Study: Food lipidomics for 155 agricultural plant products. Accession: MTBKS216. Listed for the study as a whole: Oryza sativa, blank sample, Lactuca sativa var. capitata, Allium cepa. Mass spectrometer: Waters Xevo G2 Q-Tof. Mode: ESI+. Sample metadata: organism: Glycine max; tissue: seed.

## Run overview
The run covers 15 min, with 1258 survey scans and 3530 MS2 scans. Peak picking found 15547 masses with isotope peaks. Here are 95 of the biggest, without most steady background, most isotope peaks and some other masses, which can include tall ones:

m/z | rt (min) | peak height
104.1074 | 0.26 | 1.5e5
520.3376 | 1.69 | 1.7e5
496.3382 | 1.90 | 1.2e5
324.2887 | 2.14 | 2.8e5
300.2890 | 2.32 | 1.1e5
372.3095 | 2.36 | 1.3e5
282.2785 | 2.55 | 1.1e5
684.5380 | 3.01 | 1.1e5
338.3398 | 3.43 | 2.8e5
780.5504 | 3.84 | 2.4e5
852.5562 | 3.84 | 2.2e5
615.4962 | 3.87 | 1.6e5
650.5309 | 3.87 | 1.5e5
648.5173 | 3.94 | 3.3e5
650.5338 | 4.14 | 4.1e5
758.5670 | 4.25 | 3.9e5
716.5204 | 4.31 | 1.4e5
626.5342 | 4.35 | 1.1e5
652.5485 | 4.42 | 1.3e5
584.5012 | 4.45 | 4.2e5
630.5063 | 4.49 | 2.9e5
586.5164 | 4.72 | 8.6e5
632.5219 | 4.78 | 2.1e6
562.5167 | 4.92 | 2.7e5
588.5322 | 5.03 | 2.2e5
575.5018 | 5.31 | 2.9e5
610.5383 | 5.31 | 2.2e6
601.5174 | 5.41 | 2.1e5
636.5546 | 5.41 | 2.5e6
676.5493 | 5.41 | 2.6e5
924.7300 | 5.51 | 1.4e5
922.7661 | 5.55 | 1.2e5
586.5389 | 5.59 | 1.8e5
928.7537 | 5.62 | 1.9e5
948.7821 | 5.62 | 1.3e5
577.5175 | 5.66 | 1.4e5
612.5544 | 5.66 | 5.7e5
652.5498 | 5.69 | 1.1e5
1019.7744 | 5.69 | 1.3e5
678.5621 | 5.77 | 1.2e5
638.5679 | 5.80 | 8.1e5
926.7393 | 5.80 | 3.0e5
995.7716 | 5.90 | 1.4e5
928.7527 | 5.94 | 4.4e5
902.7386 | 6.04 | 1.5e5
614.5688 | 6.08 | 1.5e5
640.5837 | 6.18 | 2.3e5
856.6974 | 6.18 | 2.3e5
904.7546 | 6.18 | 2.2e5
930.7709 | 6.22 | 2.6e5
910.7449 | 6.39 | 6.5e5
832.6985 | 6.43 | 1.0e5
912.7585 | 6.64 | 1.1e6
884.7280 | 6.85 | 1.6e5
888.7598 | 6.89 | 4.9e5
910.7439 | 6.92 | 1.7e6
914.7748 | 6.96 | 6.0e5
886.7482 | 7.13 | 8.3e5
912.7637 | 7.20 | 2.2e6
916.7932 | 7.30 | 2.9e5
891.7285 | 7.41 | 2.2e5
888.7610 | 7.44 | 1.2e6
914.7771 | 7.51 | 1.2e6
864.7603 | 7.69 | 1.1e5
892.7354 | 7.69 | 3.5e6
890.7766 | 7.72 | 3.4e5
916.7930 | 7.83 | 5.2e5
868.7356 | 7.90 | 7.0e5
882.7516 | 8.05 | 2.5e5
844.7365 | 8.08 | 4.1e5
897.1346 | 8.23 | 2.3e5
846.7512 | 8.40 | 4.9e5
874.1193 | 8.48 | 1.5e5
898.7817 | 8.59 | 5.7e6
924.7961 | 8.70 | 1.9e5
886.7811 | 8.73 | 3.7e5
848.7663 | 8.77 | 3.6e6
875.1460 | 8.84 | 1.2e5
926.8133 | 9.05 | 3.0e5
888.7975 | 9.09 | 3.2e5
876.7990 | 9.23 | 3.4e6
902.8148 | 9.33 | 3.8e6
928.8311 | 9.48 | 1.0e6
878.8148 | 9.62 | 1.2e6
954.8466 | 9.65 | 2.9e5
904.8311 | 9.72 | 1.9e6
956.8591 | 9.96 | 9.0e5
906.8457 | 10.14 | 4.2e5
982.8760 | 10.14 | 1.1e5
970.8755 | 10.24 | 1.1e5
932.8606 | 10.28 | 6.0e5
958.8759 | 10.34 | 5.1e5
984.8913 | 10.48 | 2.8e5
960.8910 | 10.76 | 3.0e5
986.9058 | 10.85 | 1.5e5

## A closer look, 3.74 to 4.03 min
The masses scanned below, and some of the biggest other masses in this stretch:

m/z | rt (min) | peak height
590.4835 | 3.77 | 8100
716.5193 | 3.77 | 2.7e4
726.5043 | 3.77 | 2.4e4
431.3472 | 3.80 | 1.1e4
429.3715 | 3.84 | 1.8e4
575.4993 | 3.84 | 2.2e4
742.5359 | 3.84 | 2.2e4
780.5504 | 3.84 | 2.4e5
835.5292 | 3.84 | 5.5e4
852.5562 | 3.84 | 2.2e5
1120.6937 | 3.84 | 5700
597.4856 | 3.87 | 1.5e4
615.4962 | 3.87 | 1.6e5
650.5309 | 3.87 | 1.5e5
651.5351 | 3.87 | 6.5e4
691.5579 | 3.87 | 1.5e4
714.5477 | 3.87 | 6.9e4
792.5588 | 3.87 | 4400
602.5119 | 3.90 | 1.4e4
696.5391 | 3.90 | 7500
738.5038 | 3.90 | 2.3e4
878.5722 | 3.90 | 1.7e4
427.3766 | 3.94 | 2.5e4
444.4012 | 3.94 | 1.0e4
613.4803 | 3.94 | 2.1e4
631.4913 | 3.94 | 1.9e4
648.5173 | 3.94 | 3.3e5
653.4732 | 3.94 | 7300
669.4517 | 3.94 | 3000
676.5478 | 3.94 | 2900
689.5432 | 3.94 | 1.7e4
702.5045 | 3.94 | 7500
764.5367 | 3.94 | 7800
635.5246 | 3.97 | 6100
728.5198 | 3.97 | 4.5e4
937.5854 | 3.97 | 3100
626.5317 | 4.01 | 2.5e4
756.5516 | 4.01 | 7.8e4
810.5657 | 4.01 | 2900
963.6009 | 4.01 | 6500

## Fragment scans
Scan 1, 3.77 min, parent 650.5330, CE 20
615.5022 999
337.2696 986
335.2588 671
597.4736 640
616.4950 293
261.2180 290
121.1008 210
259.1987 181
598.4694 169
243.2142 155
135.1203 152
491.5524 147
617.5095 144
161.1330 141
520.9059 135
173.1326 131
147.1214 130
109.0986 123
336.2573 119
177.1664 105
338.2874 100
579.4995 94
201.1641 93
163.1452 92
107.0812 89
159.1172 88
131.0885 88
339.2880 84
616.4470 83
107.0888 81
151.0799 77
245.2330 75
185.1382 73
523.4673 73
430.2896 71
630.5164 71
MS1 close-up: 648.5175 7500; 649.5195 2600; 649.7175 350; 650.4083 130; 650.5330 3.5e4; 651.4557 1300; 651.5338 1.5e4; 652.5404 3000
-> Tentative composition C39H72NO6+. This scan alone may not settle the call.

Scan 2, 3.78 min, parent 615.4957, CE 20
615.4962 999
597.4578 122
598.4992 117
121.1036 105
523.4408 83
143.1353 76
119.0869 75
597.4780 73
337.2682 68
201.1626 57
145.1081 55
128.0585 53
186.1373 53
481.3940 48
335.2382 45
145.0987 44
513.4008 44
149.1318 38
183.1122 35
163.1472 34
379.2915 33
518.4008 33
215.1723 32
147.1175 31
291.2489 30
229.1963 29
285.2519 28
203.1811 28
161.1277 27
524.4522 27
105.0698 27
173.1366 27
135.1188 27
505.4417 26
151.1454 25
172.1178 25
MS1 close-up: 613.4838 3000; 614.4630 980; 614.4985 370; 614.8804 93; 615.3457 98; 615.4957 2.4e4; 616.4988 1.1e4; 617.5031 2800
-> Appears at about the same time as scan 1, and the two masses fit one molecule, C39H68O6, as [M+NH4]+ there and [M+H-H2O]+ here. The ion is then C39H67O5+.

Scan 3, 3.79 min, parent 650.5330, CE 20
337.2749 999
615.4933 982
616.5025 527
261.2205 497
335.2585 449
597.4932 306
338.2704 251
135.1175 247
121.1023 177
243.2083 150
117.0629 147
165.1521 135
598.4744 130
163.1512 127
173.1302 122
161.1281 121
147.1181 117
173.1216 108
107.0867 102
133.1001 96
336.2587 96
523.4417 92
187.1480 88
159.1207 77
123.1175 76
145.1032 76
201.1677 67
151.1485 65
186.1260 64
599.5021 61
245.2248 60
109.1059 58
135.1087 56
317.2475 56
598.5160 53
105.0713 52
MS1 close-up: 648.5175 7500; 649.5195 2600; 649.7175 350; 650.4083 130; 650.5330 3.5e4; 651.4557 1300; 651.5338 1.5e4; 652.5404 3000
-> Tentative composition C39H72NO6+. (p = 0.88).
Annotated peaks:
  m/z 151.1485 C11H19+
  m/z 187.1480 C14H19+
  m/z 261.2205 C18H29O+
  m/z 317.2475 C21H33O2+
  m/z 335.2585 C21H35O3+
  m/z 337.2749 C21H37O3+
  m/z 338.2704 C20H36NO3+
  m/z 616.5025 C39H68O5+•

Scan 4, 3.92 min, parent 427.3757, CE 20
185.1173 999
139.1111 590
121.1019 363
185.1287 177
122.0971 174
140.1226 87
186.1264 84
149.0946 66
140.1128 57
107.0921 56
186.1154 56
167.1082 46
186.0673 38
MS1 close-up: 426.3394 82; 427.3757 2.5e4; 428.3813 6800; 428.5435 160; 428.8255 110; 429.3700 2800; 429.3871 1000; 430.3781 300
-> Tentative composition C26H51O4+. Another ion of the same compound would help confirm this. (p = 0.77).
Annotated peaks:
  m/z 139.1111 C9H15O+
  m/z 185.1173 C10H17O3+

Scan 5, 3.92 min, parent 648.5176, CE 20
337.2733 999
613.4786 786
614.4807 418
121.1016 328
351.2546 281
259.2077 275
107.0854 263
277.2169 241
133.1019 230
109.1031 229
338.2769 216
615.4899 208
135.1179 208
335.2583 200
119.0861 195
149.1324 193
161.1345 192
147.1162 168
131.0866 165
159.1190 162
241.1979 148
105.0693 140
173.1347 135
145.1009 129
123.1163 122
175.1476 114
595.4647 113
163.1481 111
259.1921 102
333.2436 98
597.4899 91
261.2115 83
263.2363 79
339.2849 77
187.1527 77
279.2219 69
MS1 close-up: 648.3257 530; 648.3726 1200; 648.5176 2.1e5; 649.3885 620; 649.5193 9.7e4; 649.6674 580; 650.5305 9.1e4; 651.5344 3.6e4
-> Ion formula C39H70NO6+; adduct and structure open. (p = 0.94). Class: Glycerolipids.
Annotated peaks:
  m/z 105.0693 C8H9+
  m/z 107.0854 C8H11+
  m/z 119.0861 C9H11+
  m/z 133.1019 C10H13+
  m/z 145.1009 C11H13+
  m/z 147.1162 C11H15+
  m/z 149.1324 C11H17+
  m/z 163.1481 C12H19+
  m/z 175.1476 C13H19+
  m/z 259.1921 C17H25NO+•
  m/z 263.2363 C18H31O+
  m/z 277.2169 C18H29O2+
  m/z 333.2436 C21H33O3+
  m/z 335.2583 C21H35O3+
  m/z 337.2733 C21H37O3+
  m/z 351.2546 C21H35O4+
  m/z 614.4807 C38H64NO5+

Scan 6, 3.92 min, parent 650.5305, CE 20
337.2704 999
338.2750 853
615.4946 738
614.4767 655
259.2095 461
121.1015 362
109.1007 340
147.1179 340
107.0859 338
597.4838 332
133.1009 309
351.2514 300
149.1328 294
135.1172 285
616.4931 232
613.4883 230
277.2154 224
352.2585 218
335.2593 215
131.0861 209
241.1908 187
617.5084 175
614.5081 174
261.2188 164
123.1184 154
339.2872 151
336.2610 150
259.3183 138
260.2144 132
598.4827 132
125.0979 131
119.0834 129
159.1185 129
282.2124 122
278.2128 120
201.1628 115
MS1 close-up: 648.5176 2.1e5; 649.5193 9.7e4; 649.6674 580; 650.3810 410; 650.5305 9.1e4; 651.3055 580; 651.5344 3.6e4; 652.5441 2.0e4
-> Ion formula C39H72NO6+; adduct and structure open.

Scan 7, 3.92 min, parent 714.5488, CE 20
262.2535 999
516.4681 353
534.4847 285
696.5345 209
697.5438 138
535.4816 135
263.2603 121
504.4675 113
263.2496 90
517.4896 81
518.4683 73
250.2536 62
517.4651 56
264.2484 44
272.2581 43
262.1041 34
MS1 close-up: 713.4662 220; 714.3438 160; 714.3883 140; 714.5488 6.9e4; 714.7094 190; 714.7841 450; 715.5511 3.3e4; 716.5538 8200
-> Likely formula C40H75NO9 ([M+H]+, ion C40H76NO9+). This scan alone may not settle the call. (p = 0.92).
Annotated peaks:
  m/z 250.2536 C17H32N+
  m/z 262.2535 C18H32N+
  m/z 272.2581 C16H34NO2+
  m/z 504.4675 C37H60+•
  m/z 516.4681 C38H60+•

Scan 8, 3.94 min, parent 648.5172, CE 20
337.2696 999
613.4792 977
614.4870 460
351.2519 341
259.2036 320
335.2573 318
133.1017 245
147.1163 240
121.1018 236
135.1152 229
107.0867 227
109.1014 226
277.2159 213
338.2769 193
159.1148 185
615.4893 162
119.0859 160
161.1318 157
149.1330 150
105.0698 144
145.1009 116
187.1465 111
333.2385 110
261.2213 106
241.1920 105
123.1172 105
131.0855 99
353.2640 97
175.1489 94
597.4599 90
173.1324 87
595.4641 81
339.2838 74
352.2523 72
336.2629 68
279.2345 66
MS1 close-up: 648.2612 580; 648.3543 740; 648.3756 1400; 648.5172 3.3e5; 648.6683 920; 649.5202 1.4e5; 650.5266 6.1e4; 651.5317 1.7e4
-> Ion formula C39H70NO6+; adduct and structure open. (p = 0.94). Class: Glycerolipids.
Annotated peaks:
  m/z 105.0698 C8H9+
  m/z 109.1014 C8H13+
  m/z 119.0859 C9H11+
  m/z 131.0855 C10H11+
  m/z 133.1017 C10H13+
  m/z 145.1009 C11H13+
  m/z 147.1163 C11H15+
  m/z 149.1330 C11H17+
  m/z 161.1318 C12H17+
  m/z 173.1324 C13H17+
  m/z 175.1489 C13H19+
  m/z 261.2213 C18H29O+
  m/z 277.2159 C18H29O2+
  m/z 335.2573 C21H35O3+
  m/z 351.2519 C21H35O4+
  m/z 613.4792 C39H65O5+ (loss of H2O + NH3)
  m/z 614.4870 C39H66O5+•

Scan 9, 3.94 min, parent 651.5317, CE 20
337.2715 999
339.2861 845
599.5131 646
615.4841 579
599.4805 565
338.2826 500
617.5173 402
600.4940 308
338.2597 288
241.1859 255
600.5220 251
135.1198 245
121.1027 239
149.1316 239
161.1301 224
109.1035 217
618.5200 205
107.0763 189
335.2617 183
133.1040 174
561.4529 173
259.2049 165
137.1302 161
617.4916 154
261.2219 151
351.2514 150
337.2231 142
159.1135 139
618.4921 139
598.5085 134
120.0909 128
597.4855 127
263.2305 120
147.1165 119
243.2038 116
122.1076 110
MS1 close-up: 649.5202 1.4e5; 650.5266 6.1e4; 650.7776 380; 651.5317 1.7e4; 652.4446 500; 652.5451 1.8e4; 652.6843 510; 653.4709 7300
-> By mass alone: 147.1165 C11H15+. No formula scored well. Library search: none.

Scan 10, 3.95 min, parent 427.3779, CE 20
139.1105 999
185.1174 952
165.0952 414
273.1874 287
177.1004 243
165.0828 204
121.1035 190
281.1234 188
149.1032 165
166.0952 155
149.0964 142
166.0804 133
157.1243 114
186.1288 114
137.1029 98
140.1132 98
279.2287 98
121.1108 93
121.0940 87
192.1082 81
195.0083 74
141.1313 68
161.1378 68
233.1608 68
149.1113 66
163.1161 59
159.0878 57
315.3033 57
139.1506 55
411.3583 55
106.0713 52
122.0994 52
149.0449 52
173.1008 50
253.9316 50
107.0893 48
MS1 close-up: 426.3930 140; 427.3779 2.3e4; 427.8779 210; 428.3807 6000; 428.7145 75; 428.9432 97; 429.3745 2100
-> Tentative composition C26H51O4+. Much of the strong signal is not assigned to this ion.

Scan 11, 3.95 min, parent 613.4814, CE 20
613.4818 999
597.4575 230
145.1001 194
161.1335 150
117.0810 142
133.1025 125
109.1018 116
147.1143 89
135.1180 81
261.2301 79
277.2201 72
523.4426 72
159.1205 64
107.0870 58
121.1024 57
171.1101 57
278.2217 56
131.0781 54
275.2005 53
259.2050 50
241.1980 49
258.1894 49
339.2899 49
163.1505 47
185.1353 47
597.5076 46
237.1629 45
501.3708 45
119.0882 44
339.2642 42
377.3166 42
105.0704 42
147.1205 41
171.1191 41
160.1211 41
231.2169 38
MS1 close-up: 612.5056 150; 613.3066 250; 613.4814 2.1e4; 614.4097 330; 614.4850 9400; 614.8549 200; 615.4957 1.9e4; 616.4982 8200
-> Elutes with scan 5, and together they fit one molecule, C39H66O6, as [M+NH4]+ there and [M+H-H2O]+ here. Going by this scan only: By mass alone: 161.1335 C12H17+, 109.1018 C8H13+, 105.0704 C8H9+. No formula scored well. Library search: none.

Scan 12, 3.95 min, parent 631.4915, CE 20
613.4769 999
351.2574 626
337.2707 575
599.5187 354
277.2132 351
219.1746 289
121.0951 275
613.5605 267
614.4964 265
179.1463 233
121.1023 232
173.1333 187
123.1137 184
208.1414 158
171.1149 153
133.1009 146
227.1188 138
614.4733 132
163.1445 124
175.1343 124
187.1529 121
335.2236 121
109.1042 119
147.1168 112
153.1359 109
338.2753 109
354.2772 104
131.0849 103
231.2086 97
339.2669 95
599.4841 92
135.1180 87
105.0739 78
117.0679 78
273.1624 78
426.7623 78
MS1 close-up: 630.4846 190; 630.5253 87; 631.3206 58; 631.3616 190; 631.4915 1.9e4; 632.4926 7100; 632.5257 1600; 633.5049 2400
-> Elutes with scan 5, and together they fit one molecule, C39H66O6, as [M+NH4]+ there and [M+H]+ here. The ion is then C39H67O6+.

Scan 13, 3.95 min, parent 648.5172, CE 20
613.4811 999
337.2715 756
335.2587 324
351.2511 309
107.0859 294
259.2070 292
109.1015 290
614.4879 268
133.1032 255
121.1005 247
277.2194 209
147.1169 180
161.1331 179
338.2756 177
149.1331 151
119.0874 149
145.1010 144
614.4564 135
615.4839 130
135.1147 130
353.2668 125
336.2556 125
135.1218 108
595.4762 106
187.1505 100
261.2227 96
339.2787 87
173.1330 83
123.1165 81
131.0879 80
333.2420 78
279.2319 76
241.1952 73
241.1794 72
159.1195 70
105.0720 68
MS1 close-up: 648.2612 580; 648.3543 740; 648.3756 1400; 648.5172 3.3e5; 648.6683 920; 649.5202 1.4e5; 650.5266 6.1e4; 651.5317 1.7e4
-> Tentative composition C39H70NO6+.
Annotated peaks:
  m/z 107.0859 C8H11+
  m/z 109.1015 C8H13+
  m/z 145.1010 C11H13+
  m/z 147.1169 C11H15+
  m/z 149.1331 C11H17+
  m/z 161.1331 C12H17+
  m/z 173.1330 C13H17+
  m/z 241.1794 C14H25O3+
  m/z 241.1952 C18H25+
  m/z 259.2070 C18H27O+
  m/z 261.2227 C18H29O+
  m/z 279.2319 C18H31O2+
  m/z 333.2420 C21H33O3+
  m/z 335.2587 C21H35O3+
  m/z 351.2511 C21H35O4+
  m/z 353.2668 C21H37O4+
  m/z 613.4811 C39H65O5+ (loss of H2O + NH3)
  m/z 614.4879 C39H66O5+•

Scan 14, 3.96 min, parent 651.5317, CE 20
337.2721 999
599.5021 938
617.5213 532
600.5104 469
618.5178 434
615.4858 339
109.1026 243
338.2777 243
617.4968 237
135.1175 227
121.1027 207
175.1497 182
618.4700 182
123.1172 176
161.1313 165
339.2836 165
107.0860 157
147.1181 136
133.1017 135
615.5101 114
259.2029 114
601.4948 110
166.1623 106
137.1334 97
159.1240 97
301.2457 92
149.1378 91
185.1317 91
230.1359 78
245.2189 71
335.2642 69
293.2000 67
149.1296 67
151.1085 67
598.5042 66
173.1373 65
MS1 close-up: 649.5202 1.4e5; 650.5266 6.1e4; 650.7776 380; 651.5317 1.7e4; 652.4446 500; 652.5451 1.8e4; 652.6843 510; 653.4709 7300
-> Tentative composition C43H71O4+. (p = 0.55).
Annotated peaks:
  m/z 107.0860 C8H11+
  m/z 133.1017 C10H13+
  m/z 137.1334 C10H17+
  m/z 185.1317 C14H17+
  m/z 337.2721 C21H37O3+
  m/z 599.5021 C39H67O4+ (loss of C4H4)
  m/z 600.5104 C39H68O4+•
  m/z 601.4948 C42H65O2+
  m/z 615.5101 C43H67O2+ (loss of 2 H2O)

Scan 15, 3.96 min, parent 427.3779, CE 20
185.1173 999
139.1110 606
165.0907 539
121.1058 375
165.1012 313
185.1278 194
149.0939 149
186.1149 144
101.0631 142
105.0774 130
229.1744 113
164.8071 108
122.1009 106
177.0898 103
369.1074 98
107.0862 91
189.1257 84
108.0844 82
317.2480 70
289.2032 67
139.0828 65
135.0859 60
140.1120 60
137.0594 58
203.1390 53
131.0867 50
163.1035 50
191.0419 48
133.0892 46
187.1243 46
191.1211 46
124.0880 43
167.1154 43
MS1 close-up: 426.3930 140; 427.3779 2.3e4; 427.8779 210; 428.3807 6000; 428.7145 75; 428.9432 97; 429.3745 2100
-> Tentative composition C26H51O4+. (p = 0.66). Class: Fatty Acyls.
Annotated peaks:
  m/z 107.0862 C8H11+
  m/z 137.0594 C8H9O2+
  m/z 139.1110 C9H15O+
  m/z 165.0907 C10H13O2+
  m/z 185.1173 C10H17O3+
Chance of each structure for C26H50O4 [M+H]+:
  25% Dioctyl sebacate, CCCCCCCCOC(=O)CCCCCCCCC(=O)OCCCCCCCC
  75% none of these

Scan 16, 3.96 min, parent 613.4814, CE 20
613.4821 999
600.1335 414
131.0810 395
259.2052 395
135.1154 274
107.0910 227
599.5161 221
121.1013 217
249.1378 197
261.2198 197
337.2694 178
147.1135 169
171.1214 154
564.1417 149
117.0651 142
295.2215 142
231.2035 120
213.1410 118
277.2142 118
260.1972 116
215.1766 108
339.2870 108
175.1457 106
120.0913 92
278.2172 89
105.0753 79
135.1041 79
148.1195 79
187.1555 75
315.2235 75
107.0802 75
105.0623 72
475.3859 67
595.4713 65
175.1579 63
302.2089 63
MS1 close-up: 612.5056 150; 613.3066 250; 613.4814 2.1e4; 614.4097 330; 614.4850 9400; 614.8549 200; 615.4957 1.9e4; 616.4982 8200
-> Comes out with scan 5, and the two masses fit one molecule, C39H66O6, as [M+NH4]+ there and [M+H-H2O]+ here. From this scan alone: Neutral losses: H2O to 595.4713. By mass alone: 131.0810 C5H11N2O2+, 117.0651 C4H9N2O2+. No formula scored well. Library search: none.

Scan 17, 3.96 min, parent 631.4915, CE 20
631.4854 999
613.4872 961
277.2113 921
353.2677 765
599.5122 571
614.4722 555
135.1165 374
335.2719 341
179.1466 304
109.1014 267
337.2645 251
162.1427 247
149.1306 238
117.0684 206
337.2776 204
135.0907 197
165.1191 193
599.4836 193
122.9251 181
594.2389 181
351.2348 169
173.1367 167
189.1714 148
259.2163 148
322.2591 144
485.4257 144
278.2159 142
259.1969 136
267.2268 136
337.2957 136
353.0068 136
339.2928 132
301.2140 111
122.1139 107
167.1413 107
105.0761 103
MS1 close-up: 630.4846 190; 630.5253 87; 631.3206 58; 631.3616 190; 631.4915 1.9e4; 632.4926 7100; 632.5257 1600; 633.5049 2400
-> Appears at about the same time as scan 5, and together they fit one molecule, C39H66O6, as [M+NH4]+ there and [M+H]+ here. Without that clue: By mass alone: 109.1014 C8H13+. No formula scored well. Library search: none.

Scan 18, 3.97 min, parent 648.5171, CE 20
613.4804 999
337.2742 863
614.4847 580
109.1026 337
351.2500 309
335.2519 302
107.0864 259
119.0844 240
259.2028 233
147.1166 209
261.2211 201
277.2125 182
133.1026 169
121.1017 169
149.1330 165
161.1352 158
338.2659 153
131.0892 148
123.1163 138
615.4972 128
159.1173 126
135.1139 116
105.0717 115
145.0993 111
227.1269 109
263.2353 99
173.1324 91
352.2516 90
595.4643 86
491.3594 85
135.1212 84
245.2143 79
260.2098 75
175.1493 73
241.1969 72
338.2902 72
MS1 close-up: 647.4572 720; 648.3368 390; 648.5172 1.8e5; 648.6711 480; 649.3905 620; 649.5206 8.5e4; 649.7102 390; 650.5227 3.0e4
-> Tentative composition C39H70NO6+. This scan alone may not settle the call.

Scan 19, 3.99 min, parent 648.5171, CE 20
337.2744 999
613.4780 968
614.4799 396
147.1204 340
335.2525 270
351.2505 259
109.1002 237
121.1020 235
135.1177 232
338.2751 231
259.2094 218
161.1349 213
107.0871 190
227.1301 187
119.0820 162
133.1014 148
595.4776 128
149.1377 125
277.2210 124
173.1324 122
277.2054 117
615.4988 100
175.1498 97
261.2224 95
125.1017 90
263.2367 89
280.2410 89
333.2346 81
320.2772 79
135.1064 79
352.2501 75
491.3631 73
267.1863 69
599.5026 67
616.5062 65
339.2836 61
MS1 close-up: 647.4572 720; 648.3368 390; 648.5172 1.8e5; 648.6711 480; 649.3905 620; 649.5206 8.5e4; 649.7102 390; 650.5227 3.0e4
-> Ion formula C39H70NO6+; adduct and structure open. This scan alone may not settle the call.

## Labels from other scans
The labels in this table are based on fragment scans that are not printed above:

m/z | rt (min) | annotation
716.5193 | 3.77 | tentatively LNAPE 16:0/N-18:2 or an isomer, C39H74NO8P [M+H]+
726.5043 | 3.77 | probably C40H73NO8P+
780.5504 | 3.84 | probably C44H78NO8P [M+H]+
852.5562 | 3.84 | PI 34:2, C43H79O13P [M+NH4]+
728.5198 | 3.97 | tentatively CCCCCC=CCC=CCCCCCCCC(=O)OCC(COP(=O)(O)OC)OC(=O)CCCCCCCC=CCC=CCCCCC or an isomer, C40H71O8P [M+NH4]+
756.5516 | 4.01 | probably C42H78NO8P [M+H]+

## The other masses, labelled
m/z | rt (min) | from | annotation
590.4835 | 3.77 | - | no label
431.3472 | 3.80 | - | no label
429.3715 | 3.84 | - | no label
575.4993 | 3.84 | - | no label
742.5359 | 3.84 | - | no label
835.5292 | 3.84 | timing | probably [M+H]+ of the molecule that gives 852.5562 (PI 34:2)
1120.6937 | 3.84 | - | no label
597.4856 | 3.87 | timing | probably [M+H-2H2O]+ of the molecule that gives 650.5309 (tentatively C39H68O6)
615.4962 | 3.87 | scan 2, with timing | probably [M+H-H2O]+ of the molecule that gives 650.5309 (tentatively C39H68O6)
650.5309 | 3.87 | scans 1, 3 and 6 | tentatively C39H72NO6+, which with 615.4962 and 597.4856 fits [M+NH4]+ of C39H68O6
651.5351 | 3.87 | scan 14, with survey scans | probably an isotope peak of 650.5309, and not the ion that its scan alone suggests
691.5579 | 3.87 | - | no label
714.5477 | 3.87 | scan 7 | probably C40H75NO9 [M+H]+
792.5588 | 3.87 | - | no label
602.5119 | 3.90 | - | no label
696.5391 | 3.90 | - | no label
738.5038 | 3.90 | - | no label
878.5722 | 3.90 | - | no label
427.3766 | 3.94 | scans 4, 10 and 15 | tentatively C26H51O4+
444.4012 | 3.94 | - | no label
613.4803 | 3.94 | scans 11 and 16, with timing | probably [M+H-H2O]+ of the molecule that gives 648.5173 (C39H66O6)
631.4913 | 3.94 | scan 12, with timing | probably [M+H]+ of the molecule that gives 648.5173 (C39H66O6)
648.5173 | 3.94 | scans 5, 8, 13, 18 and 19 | C39H70NO6+, which with 631.4913, 653.4732, 669.4517 and 613.4803 fits [M+NH4]+ of C39H66O6
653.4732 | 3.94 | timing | probably [M+Na]+ of the molecule that gives 648.5173 (C39H66O6)
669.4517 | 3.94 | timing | probably [M+K]+ of the molecule that gives 648.5173 (C39H66O6)
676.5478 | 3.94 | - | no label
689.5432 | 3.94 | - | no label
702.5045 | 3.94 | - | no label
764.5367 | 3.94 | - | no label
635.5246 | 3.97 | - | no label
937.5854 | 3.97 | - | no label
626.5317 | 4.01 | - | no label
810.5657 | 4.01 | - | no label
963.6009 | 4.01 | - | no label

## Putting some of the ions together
- At 3.84 min, 2 masses probably come from one molecule, PI 34:2 (C43H79O13P): 852.5562 [M+NH4]+ and 835.5292 [M+H]+.
- At 3.87 min, 3 masses probably come from one molecule, C39H68O6: 650.5309 [M+NH4]+, 615.4962 [M+H-H2O]+ and 597.4856 [M+H-2H2O]+.
- At 3.94 min, 5 masses probably come from one molecule, C39H66O6: 648.5173 [M+NH4]+, 631.4913 [M+H]+, 653.4732 [M+Na]+, 669.4517 [M+K]+ and 613.4803 [M+H-H2O]+.